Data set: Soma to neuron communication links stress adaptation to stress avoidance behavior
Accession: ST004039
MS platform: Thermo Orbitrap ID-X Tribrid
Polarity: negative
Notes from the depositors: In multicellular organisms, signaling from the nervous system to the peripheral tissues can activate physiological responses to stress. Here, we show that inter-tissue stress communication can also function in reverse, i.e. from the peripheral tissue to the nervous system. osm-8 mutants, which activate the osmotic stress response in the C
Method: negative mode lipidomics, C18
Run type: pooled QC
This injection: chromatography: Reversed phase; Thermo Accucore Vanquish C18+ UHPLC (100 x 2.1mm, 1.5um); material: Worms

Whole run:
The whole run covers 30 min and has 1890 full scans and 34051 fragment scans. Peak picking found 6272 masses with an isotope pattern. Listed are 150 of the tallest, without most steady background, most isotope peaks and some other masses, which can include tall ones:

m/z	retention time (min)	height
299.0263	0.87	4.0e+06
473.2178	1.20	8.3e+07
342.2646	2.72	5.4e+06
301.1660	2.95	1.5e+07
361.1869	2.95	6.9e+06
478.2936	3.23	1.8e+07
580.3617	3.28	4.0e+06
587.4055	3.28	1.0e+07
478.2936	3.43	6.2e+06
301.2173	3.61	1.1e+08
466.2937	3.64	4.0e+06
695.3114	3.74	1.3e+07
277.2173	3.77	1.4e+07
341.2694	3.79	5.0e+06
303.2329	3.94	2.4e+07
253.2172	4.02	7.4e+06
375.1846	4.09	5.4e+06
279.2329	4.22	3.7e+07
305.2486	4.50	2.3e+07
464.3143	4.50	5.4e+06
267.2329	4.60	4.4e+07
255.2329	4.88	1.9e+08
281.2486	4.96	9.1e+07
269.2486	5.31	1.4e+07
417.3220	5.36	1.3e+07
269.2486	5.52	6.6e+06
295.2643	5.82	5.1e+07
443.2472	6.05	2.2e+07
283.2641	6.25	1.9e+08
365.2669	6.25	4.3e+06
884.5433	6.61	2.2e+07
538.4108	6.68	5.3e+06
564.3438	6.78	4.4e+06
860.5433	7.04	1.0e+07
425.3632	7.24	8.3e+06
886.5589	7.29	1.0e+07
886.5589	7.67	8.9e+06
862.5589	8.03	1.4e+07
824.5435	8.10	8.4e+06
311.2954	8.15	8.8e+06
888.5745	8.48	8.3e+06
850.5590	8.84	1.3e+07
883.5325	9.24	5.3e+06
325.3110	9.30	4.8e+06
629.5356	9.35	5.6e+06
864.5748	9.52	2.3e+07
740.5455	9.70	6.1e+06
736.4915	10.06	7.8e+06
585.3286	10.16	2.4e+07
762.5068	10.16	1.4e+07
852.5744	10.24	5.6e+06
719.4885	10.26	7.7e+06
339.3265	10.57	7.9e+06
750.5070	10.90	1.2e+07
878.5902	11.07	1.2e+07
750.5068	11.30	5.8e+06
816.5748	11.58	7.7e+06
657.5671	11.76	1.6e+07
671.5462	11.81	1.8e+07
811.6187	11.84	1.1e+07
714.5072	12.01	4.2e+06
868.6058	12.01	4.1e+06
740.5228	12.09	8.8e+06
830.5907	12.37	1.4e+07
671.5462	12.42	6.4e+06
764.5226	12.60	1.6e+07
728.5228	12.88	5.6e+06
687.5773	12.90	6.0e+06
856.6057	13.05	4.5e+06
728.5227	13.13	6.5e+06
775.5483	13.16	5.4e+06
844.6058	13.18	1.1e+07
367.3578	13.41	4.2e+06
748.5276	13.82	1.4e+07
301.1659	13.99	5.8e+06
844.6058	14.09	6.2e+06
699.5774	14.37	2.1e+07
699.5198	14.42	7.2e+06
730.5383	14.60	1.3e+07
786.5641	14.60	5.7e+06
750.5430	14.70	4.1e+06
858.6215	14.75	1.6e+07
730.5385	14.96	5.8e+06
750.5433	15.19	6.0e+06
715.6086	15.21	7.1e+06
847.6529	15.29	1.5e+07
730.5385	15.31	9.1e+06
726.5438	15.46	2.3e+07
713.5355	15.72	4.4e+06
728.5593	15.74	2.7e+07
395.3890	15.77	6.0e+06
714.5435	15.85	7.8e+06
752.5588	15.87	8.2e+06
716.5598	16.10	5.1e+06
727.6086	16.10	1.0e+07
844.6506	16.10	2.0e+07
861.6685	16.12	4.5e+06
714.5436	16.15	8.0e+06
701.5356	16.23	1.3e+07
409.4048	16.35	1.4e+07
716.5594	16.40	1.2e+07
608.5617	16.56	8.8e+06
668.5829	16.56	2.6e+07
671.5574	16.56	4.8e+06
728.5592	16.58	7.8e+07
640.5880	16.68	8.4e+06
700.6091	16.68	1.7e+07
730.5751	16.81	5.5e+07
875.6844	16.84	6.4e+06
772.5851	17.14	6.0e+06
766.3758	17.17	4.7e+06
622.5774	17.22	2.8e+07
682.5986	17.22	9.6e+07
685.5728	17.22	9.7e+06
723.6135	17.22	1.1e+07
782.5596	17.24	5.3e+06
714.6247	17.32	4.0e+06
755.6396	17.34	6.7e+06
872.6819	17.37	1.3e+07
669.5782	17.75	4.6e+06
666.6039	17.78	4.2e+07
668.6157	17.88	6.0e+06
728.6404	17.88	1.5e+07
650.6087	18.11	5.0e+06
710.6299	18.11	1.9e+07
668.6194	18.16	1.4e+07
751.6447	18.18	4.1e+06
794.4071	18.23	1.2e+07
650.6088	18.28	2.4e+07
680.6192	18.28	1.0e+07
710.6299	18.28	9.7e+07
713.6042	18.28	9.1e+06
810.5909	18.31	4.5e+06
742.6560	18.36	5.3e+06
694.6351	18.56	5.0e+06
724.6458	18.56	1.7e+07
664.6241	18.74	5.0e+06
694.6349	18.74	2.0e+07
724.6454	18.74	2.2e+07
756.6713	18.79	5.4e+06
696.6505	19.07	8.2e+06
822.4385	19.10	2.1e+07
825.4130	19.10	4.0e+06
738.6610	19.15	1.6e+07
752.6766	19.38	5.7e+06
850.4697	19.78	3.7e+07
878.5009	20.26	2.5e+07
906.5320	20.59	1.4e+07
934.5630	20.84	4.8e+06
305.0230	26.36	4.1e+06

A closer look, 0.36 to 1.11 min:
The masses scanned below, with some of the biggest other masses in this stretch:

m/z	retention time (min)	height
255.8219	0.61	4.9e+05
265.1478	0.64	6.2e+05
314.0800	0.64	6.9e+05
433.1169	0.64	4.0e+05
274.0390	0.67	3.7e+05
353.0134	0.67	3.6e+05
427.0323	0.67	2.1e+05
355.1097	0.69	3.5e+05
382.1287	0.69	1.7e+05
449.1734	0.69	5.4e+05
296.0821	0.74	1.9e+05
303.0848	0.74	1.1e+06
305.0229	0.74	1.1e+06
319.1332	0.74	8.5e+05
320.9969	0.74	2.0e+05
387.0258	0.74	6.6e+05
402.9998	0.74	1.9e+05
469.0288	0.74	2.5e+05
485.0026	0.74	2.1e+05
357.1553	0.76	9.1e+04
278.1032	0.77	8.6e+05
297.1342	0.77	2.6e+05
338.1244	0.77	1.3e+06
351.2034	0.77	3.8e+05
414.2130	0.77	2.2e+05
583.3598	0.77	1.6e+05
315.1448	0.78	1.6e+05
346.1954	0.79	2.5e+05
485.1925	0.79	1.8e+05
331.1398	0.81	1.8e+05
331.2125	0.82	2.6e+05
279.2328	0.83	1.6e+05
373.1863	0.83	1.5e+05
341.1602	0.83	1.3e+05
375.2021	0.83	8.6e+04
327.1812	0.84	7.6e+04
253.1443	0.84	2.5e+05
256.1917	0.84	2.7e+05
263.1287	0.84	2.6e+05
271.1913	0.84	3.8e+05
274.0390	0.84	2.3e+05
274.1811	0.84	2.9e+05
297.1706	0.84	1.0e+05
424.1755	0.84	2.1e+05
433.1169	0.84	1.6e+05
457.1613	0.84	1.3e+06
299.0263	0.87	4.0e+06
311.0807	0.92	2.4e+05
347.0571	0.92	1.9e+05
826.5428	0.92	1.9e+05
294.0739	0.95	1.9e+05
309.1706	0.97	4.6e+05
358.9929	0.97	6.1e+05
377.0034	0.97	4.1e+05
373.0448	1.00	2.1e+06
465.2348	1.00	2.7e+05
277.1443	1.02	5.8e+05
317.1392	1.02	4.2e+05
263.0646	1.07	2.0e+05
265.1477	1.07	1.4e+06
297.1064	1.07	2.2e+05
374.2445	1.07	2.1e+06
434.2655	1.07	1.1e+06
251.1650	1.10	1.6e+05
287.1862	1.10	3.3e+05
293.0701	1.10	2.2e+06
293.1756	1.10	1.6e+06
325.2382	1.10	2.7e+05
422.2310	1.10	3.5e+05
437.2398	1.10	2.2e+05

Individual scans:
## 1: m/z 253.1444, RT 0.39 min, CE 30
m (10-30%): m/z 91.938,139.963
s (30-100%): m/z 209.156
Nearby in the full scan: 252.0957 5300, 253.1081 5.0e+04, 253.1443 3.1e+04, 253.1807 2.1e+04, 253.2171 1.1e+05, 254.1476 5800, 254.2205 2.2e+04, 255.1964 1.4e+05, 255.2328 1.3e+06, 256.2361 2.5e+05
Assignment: Ion formula C14H21O4-; adduct and structure open. A better scan would help confirm this. The spectrum may be mixed.

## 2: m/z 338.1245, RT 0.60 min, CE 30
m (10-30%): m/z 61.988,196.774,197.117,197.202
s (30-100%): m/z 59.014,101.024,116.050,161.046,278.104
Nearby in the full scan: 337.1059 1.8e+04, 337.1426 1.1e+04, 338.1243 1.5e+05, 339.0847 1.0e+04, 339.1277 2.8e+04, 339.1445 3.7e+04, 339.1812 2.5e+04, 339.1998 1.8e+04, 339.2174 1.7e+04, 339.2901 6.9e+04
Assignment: Assigned ions: 278.104 C14H16NO5-, 116.050 C8H6N-. Ion formula C16H20NO7-; adduct and structure open. (p = 0.96)

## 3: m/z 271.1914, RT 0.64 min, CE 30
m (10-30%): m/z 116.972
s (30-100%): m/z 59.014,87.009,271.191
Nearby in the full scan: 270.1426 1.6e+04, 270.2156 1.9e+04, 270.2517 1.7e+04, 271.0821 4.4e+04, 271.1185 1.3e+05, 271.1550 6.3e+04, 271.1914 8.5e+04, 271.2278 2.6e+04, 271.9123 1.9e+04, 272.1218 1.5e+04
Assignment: Assigned ions: 87.009 C3H3O3-, 59.014 C2H3O2-. Ion formula C15H27O4-; adduct and structure open. (p = 0.92)

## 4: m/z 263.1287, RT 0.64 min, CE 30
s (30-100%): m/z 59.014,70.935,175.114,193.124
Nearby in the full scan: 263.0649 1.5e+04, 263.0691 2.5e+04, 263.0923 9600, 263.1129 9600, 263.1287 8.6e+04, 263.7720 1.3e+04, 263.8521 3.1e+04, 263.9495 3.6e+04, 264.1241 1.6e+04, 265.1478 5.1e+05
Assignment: Assigned ions: 193.124 C12H17O2-, 59.014 C2H3O2-. Ion formula C15H19O4-; adduct and structure open. (p = 0.97)

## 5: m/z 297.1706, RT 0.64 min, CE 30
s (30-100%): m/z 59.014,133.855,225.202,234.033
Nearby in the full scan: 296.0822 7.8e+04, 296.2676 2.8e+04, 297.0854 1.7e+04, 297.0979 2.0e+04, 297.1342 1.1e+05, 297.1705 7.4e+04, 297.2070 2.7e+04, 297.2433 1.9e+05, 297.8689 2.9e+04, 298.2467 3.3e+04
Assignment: Tentative composition C16H25O5-. The spectrum may be mixed.

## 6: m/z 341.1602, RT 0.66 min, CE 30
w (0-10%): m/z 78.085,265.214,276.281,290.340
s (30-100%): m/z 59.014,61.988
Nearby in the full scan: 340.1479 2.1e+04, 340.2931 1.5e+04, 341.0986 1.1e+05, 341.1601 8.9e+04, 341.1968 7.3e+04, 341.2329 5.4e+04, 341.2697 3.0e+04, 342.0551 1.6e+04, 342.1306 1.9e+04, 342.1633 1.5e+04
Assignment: Tentative composition C17H25O7-. A better scan would help confirm this. Some main peaks are unassigned, so the spectrum may be mixed. The spectrum may be mixed.

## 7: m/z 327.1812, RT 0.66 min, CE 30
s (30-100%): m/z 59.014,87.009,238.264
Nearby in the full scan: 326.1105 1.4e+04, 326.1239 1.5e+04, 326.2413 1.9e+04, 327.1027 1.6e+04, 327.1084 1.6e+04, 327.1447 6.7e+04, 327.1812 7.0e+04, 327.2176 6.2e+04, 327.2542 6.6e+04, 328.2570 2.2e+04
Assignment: Assigned ions: 87.009 C3H3O3-, 59.014 C2H3O2-. Tentative composition C17H27O6-. (p = 0.89) The spectrum may be mixed.

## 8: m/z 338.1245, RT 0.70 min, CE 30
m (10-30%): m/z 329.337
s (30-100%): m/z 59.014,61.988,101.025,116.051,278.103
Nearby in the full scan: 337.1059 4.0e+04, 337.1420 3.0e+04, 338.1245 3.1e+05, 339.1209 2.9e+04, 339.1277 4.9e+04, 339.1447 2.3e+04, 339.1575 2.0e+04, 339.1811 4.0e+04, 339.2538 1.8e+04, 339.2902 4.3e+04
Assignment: Assigned product ions: 278.103 C14H16NO5-, 116.051 C8H6N-, 59.014 C2H3O2-. Ion formula C16H20NO7-; adduct and structure open. (p = 0.96)

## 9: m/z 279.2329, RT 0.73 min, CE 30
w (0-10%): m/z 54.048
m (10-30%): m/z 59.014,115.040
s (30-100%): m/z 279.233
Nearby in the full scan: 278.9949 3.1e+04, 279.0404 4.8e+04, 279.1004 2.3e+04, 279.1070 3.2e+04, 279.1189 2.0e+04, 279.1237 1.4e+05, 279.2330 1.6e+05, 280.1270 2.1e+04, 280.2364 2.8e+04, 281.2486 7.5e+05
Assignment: Ion formula C18H31O2-; adduct and structure open. A better scan would help confirm this. (p = 0.93) The spectrum may be mixed.

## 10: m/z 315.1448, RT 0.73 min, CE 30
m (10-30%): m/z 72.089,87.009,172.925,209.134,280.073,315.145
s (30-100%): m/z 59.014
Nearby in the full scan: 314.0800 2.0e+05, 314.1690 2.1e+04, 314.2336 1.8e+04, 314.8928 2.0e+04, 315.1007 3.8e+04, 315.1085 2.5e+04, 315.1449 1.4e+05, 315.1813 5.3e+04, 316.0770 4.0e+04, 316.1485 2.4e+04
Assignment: Ion formula C15H23O7-; adduct and structure open. A better scan would help confirm this. (p = 0.91) The spectrum may be mixed.

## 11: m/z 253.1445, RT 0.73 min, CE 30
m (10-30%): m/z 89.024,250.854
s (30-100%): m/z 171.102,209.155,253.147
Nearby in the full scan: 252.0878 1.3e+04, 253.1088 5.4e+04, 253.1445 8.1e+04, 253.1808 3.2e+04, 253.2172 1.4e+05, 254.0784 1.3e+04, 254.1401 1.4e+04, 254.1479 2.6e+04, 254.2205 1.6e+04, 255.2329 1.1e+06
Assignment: Precursor loses CO2 to 209.155. Assigned product ions: 209.155 C13H21O2-, 171.102 C9H15O3-, 89.024 C3H5O3-. C14H21O4-; most likely C14H22O4 as [M-H]-. No structure assigned. (p = 0.81) The spectrum may be mixed.
Chance of each structure for C14H22O4 [M-H]-: C=C1C(=O)OC(CCCCCCCC)C1C(=O)O 0.26; 4-methyl-2-octyl-5-oxo-2H-furan-3-carboxylic acid, CCCCCCCCC1OC(=O)C(C)=C1C(=O)O 0.04; none of these 0.70

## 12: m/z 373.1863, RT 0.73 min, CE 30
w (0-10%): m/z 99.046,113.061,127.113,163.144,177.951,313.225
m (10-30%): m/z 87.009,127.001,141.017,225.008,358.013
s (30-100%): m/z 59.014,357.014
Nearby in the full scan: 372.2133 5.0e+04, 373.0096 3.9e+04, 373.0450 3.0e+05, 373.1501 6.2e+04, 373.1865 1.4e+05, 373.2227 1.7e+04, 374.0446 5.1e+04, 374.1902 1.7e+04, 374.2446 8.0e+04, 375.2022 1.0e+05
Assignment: Tentative composition C18H29O8-. A better scan would help confirm this. Some main peaks are unassigned, so the spectrum may be mixed. The spectrum may be mixed.

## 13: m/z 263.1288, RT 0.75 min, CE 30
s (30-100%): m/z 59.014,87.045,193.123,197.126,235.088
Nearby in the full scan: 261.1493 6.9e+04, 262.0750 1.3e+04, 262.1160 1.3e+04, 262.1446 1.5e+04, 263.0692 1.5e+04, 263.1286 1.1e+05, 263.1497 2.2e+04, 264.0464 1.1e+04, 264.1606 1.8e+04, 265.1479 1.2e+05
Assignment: Ion formula C15H19O4-; adduct and structure open. A better scan would help confirm this. (p = 0.97)

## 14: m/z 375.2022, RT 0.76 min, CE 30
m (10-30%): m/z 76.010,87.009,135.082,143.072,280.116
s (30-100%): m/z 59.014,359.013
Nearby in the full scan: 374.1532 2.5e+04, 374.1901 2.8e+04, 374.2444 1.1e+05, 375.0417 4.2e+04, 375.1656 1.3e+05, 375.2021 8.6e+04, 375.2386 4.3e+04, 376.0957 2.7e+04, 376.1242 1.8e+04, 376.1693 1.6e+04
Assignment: Assigned ions: 143.072 C7H11O3-, 87.009 C3H3O3-, 59.014 C2H3O2-. Ion formula C18H31O8-; adduct and structure open. (p = 0.98)

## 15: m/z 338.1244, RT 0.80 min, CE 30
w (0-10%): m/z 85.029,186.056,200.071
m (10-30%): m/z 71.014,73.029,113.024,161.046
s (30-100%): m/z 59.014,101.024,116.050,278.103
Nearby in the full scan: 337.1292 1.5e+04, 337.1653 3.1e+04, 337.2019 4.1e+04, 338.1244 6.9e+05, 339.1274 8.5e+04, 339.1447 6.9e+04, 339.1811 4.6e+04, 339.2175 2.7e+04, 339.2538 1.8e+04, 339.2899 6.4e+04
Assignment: Assigned ions: 278.103 C14H16NO5-, 116.050 C8H6N-. Ion formula C16H20NO7-; adduct and structure open. (p = 0.96)

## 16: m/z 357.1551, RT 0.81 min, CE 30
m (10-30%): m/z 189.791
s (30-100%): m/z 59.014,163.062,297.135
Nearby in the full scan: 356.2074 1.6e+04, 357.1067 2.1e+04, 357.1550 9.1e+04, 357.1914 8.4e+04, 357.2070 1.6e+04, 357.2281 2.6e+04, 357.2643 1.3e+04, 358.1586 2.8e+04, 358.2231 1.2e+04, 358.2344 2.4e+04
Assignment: Peaks explained: 297.135 C15H21O6-, 163.062 C6H11O5-, 59.014 C2H3O2-. Ion formula C17H25O8-; adduct and structure open. (p = 0.95)

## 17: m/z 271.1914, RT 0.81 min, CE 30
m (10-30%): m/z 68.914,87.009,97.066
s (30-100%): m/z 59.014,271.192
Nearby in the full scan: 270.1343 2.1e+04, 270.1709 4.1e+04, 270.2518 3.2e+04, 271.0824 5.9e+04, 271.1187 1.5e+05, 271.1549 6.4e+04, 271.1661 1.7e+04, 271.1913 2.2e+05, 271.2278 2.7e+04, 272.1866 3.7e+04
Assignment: Ion formula C15H27O4-; adduct and structure open. (p = 0.90)

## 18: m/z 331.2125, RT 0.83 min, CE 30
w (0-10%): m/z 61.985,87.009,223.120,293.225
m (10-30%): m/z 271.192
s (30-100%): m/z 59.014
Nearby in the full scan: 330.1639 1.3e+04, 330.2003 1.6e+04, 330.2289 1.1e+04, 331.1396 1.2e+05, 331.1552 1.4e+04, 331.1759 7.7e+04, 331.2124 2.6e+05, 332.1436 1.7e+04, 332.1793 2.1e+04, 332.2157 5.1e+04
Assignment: Assigned product ions: 271.192 C15H27O4-, 87.009 C3H3O3-, 59.014 C2H3O2-. Ion formula C17H31O6-; adduct and structure open. (p = 0.91)

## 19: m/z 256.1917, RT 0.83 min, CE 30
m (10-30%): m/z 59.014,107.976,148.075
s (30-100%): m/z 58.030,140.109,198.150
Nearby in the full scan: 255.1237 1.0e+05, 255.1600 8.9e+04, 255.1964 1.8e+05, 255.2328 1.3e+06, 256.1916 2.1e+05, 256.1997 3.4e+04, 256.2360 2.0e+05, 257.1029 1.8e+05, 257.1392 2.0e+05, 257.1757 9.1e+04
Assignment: Assigned ions: 198.150 C11H20NO2-, 140.109 C8H14NO-. Ion formula C14H26NO3-; adduct and structure open. (p = 0.91)

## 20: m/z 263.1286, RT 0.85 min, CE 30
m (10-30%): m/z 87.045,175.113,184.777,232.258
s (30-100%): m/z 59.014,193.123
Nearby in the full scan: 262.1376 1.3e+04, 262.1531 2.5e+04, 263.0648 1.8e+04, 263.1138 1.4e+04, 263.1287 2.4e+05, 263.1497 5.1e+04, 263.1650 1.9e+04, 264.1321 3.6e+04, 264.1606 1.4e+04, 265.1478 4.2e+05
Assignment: Assigned ions: 193.123 C12H17O2-, 175.113 C12H15O-, 87.045 C4H7O2-, 59.014 C2H3O2-. Ion formula C15H19O4-; adduct and structure open. (p = 0.99)

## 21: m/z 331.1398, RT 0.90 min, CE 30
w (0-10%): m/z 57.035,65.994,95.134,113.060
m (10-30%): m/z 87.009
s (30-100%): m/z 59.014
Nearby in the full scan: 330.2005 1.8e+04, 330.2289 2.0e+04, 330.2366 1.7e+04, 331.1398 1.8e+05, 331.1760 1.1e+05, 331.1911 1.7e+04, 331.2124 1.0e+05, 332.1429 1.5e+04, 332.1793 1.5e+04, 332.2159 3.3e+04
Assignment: Fragment formulas: 87.009 C3H3O3-, 59.014 C2H3O2-. Ion formula C15H23O8-; adduct and structure open. (p = 0.99)

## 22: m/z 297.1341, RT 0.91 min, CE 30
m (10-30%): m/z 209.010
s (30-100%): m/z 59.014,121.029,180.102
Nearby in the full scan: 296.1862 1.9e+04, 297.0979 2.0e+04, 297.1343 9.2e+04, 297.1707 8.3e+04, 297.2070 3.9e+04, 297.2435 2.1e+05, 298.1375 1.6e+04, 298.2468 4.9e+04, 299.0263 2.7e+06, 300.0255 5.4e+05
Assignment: Fragments: 121.029 C7H5O2-, 59.014 C2H3O2-. Ion formula C15H21O6-; adduct and structure open. (p = 0.91)

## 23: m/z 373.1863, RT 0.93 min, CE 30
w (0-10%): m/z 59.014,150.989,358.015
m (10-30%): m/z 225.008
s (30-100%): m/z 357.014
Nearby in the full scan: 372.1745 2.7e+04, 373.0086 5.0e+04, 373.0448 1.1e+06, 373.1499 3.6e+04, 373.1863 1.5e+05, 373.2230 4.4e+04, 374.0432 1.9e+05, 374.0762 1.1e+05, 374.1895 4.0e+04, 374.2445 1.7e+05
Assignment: Tentative composition C18H29O8-. Another ion of the same compound would help confirm this. Some main peaks are unassigned, so the spectrum may be mixed. The spectrum may be mixed.

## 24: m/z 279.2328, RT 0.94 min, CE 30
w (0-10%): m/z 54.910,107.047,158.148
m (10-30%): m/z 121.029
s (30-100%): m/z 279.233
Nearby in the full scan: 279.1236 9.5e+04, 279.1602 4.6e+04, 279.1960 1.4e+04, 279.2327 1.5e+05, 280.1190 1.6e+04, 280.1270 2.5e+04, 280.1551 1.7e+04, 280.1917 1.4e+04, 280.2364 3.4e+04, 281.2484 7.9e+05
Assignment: Tentative composition C18H31O2-. A better scan would help confirm this. The spectrum may be mixed.

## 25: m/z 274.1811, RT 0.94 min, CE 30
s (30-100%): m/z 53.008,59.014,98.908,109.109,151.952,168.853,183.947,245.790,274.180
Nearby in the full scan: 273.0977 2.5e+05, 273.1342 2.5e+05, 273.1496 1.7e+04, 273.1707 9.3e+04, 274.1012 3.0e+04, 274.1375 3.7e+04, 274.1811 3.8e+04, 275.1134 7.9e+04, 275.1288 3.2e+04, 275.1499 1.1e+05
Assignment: Tentative composition C17H24NO2-. A better scan would help confirm this. Some main peaks are unassigned, so the spectrum may be mixed. The spectrum may be mixed.

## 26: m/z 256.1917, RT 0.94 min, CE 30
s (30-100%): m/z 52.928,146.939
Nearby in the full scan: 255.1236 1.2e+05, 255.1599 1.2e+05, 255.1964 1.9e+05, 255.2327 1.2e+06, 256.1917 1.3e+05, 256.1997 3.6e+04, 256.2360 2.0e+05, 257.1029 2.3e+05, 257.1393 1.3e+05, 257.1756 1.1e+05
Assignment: Ion formula C14H26NO3-; adduct and structure open. A better scan would help confirm this. The spectrum may be mixed.

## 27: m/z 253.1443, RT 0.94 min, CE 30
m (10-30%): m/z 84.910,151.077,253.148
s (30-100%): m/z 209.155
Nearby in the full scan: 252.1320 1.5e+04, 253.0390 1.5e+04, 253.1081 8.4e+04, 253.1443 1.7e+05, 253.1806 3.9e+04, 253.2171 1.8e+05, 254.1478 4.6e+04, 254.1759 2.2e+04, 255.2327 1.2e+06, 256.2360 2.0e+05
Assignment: Precursor loses CO2 to 209.155. Assigned product ions: 209.155 C13H21O2-, 151.077 C9H11O2-. C14H21O4-; most likely C14H22O4 as [M-H]-. No structure assigned. (p = 0.89) The spectrum may be mixed.
Chance of each structure for C14H22O4 [M-H]-: C=C1C(=O)OC(CCCCCCCC)C1C(=O)O 0.26; 4-methyl-2-octyl-5-oxo-2H-furan-3-carboxylic acid, CCCCCCCCC1OC(=O)C(C)=C1C(=O)O 0.04; none of these 0.70

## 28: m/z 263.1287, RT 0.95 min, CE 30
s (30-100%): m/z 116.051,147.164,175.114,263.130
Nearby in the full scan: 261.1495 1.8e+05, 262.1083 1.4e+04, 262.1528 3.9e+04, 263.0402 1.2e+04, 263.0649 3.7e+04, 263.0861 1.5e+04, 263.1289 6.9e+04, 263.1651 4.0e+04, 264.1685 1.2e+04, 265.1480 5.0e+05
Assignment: Ion formula C15H19O4-; adduct and structure open. A better scan would help confirm this. The spectrum may be mixed.

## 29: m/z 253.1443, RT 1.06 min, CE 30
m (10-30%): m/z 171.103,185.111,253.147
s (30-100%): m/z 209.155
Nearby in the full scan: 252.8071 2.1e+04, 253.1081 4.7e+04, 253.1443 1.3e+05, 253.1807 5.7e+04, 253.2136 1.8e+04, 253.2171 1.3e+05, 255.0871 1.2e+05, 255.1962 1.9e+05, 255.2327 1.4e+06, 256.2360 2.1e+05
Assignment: Precursor loses CO2 to 209.155. Peaks explained: 209.155 C13H21O2-, 171.103 C9H15O3-. C14H21O4-; most likely C14H22O4 as [M-H]-. No structure assigned. (p = 0.87) The spectrum may be mixed.
Chance of each structure for C14H22O4 [M-H]-: C=C1C(=O)OC(CCCCCCCC)C1C(=O)O 0.26; 4-methyl-2-octyl-5-oxo-2H-furan-3-carboxylic acid, CCCCCCCCC1OC(=O)C(C)=C1C(=O)O 0.04; none of these 0.70

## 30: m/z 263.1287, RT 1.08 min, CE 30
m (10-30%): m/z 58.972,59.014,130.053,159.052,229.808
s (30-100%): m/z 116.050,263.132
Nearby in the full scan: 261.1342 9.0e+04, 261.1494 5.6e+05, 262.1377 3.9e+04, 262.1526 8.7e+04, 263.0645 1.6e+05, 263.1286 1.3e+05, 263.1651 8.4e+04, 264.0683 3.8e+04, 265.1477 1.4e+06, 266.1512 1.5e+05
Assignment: Ion formula C15H19O4-; adduct and structure open. A better scan would help confirm this. The spectrum may be mixed.

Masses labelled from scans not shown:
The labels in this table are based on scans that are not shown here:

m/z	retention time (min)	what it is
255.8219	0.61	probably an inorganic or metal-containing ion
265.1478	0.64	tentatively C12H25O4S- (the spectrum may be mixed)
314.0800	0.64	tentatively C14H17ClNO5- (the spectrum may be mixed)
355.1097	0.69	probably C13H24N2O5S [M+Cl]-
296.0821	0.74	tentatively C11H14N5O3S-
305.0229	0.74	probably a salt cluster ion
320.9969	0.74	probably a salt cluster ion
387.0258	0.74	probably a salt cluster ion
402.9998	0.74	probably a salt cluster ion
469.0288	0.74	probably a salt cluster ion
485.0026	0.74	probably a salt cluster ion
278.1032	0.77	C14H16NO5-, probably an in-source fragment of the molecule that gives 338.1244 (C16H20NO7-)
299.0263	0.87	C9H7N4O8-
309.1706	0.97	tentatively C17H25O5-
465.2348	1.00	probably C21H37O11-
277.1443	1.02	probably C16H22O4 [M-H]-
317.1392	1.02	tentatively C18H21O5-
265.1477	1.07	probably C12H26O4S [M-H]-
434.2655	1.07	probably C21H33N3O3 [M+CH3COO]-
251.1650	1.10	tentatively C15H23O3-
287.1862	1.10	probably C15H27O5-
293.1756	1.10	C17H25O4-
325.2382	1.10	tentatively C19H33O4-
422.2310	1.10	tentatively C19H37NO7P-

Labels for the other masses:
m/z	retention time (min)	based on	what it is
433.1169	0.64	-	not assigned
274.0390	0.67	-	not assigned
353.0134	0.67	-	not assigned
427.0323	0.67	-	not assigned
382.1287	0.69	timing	probably [M+NO3]- of the molecule that gives 355.1097 (C13H24N2O5S)
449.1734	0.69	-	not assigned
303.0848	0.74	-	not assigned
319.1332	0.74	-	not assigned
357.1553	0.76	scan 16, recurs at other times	C17H25O8- (perhaps background, or a peak's tail)
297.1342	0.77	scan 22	C15H21O6-
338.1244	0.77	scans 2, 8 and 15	C16H20NO7-
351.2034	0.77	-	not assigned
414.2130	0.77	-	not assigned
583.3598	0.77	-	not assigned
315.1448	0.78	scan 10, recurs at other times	probably C15H23O7- (the spectrum may be mixed) (perhaps background, or a peak's tail)
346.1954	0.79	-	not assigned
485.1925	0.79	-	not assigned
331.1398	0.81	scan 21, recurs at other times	C15H23O8- (perhaps background, or a peak's tail)
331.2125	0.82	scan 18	C17H31O6-
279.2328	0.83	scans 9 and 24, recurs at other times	probably C18H31O2- (the spectrum may be mixed) (perhaps background, or a peak's tail)
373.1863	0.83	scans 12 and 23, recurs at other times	tentatively C18H29O8- (the spectrum may be mixed) (perhaps background, or a peak's tail)
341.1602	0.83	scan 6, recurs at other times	tentatively C17H25O7- (the spectrum may be mixed) (perhaps background, or a peak's tail)
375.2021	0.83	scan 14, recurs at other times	C18H31O8- (perhaps background, or a peak's tail)
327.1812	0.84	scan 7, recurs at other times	tentatively C17H27O6- (the spectrum may be mixed) (perhaps background, or a peak's tail)
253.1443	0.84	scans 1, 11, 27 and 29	probably C14H22O4 [M-H]- (the spectrum may be mixed)
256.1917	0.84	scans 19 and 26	C14H26NO3-
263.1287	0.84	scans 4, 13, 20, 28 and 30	C15H19O4-
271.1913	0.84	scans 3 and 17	C15H27O4-
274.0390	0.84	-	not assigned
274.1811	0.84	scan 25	tentatively C17H24NO2- (the spectrum may be mixed)
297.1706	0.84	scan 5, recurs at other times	tentatively C16H25O5- (the spectrum may be mixed) (perhaps background, or a peak's tail)
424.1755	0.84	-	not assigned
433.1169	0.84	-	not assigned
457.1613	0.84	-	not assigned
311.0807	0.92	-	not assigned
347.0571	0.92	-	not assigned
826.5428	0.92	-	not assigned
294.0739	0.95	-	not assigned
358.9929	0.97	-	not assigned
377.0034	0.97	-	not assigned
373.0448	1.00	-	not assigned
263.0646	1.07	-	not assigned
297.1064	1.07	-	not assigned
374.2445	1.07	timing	probably [M-H]- of the molecule that gives 434.2655 (C21H33N3O3)
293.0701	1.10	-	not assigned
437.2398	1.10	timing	probably [M+NO3]- of the molecule that gives 434.2655 (C21H33N3O3)

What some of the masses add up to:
- At 0.69 min, 2 masses probably come from one molecule, C13H24N2O5S: 355.1097 [M+Cl]- and 382.1287 [M+NO3]-.
- At 1.07 min, 3 masses probably come from one molecule, C21H33N3O3: 434.2655 [M+CH3COO]-, 374.2445 [M-H]- and 437.2398 [M+NO3]-.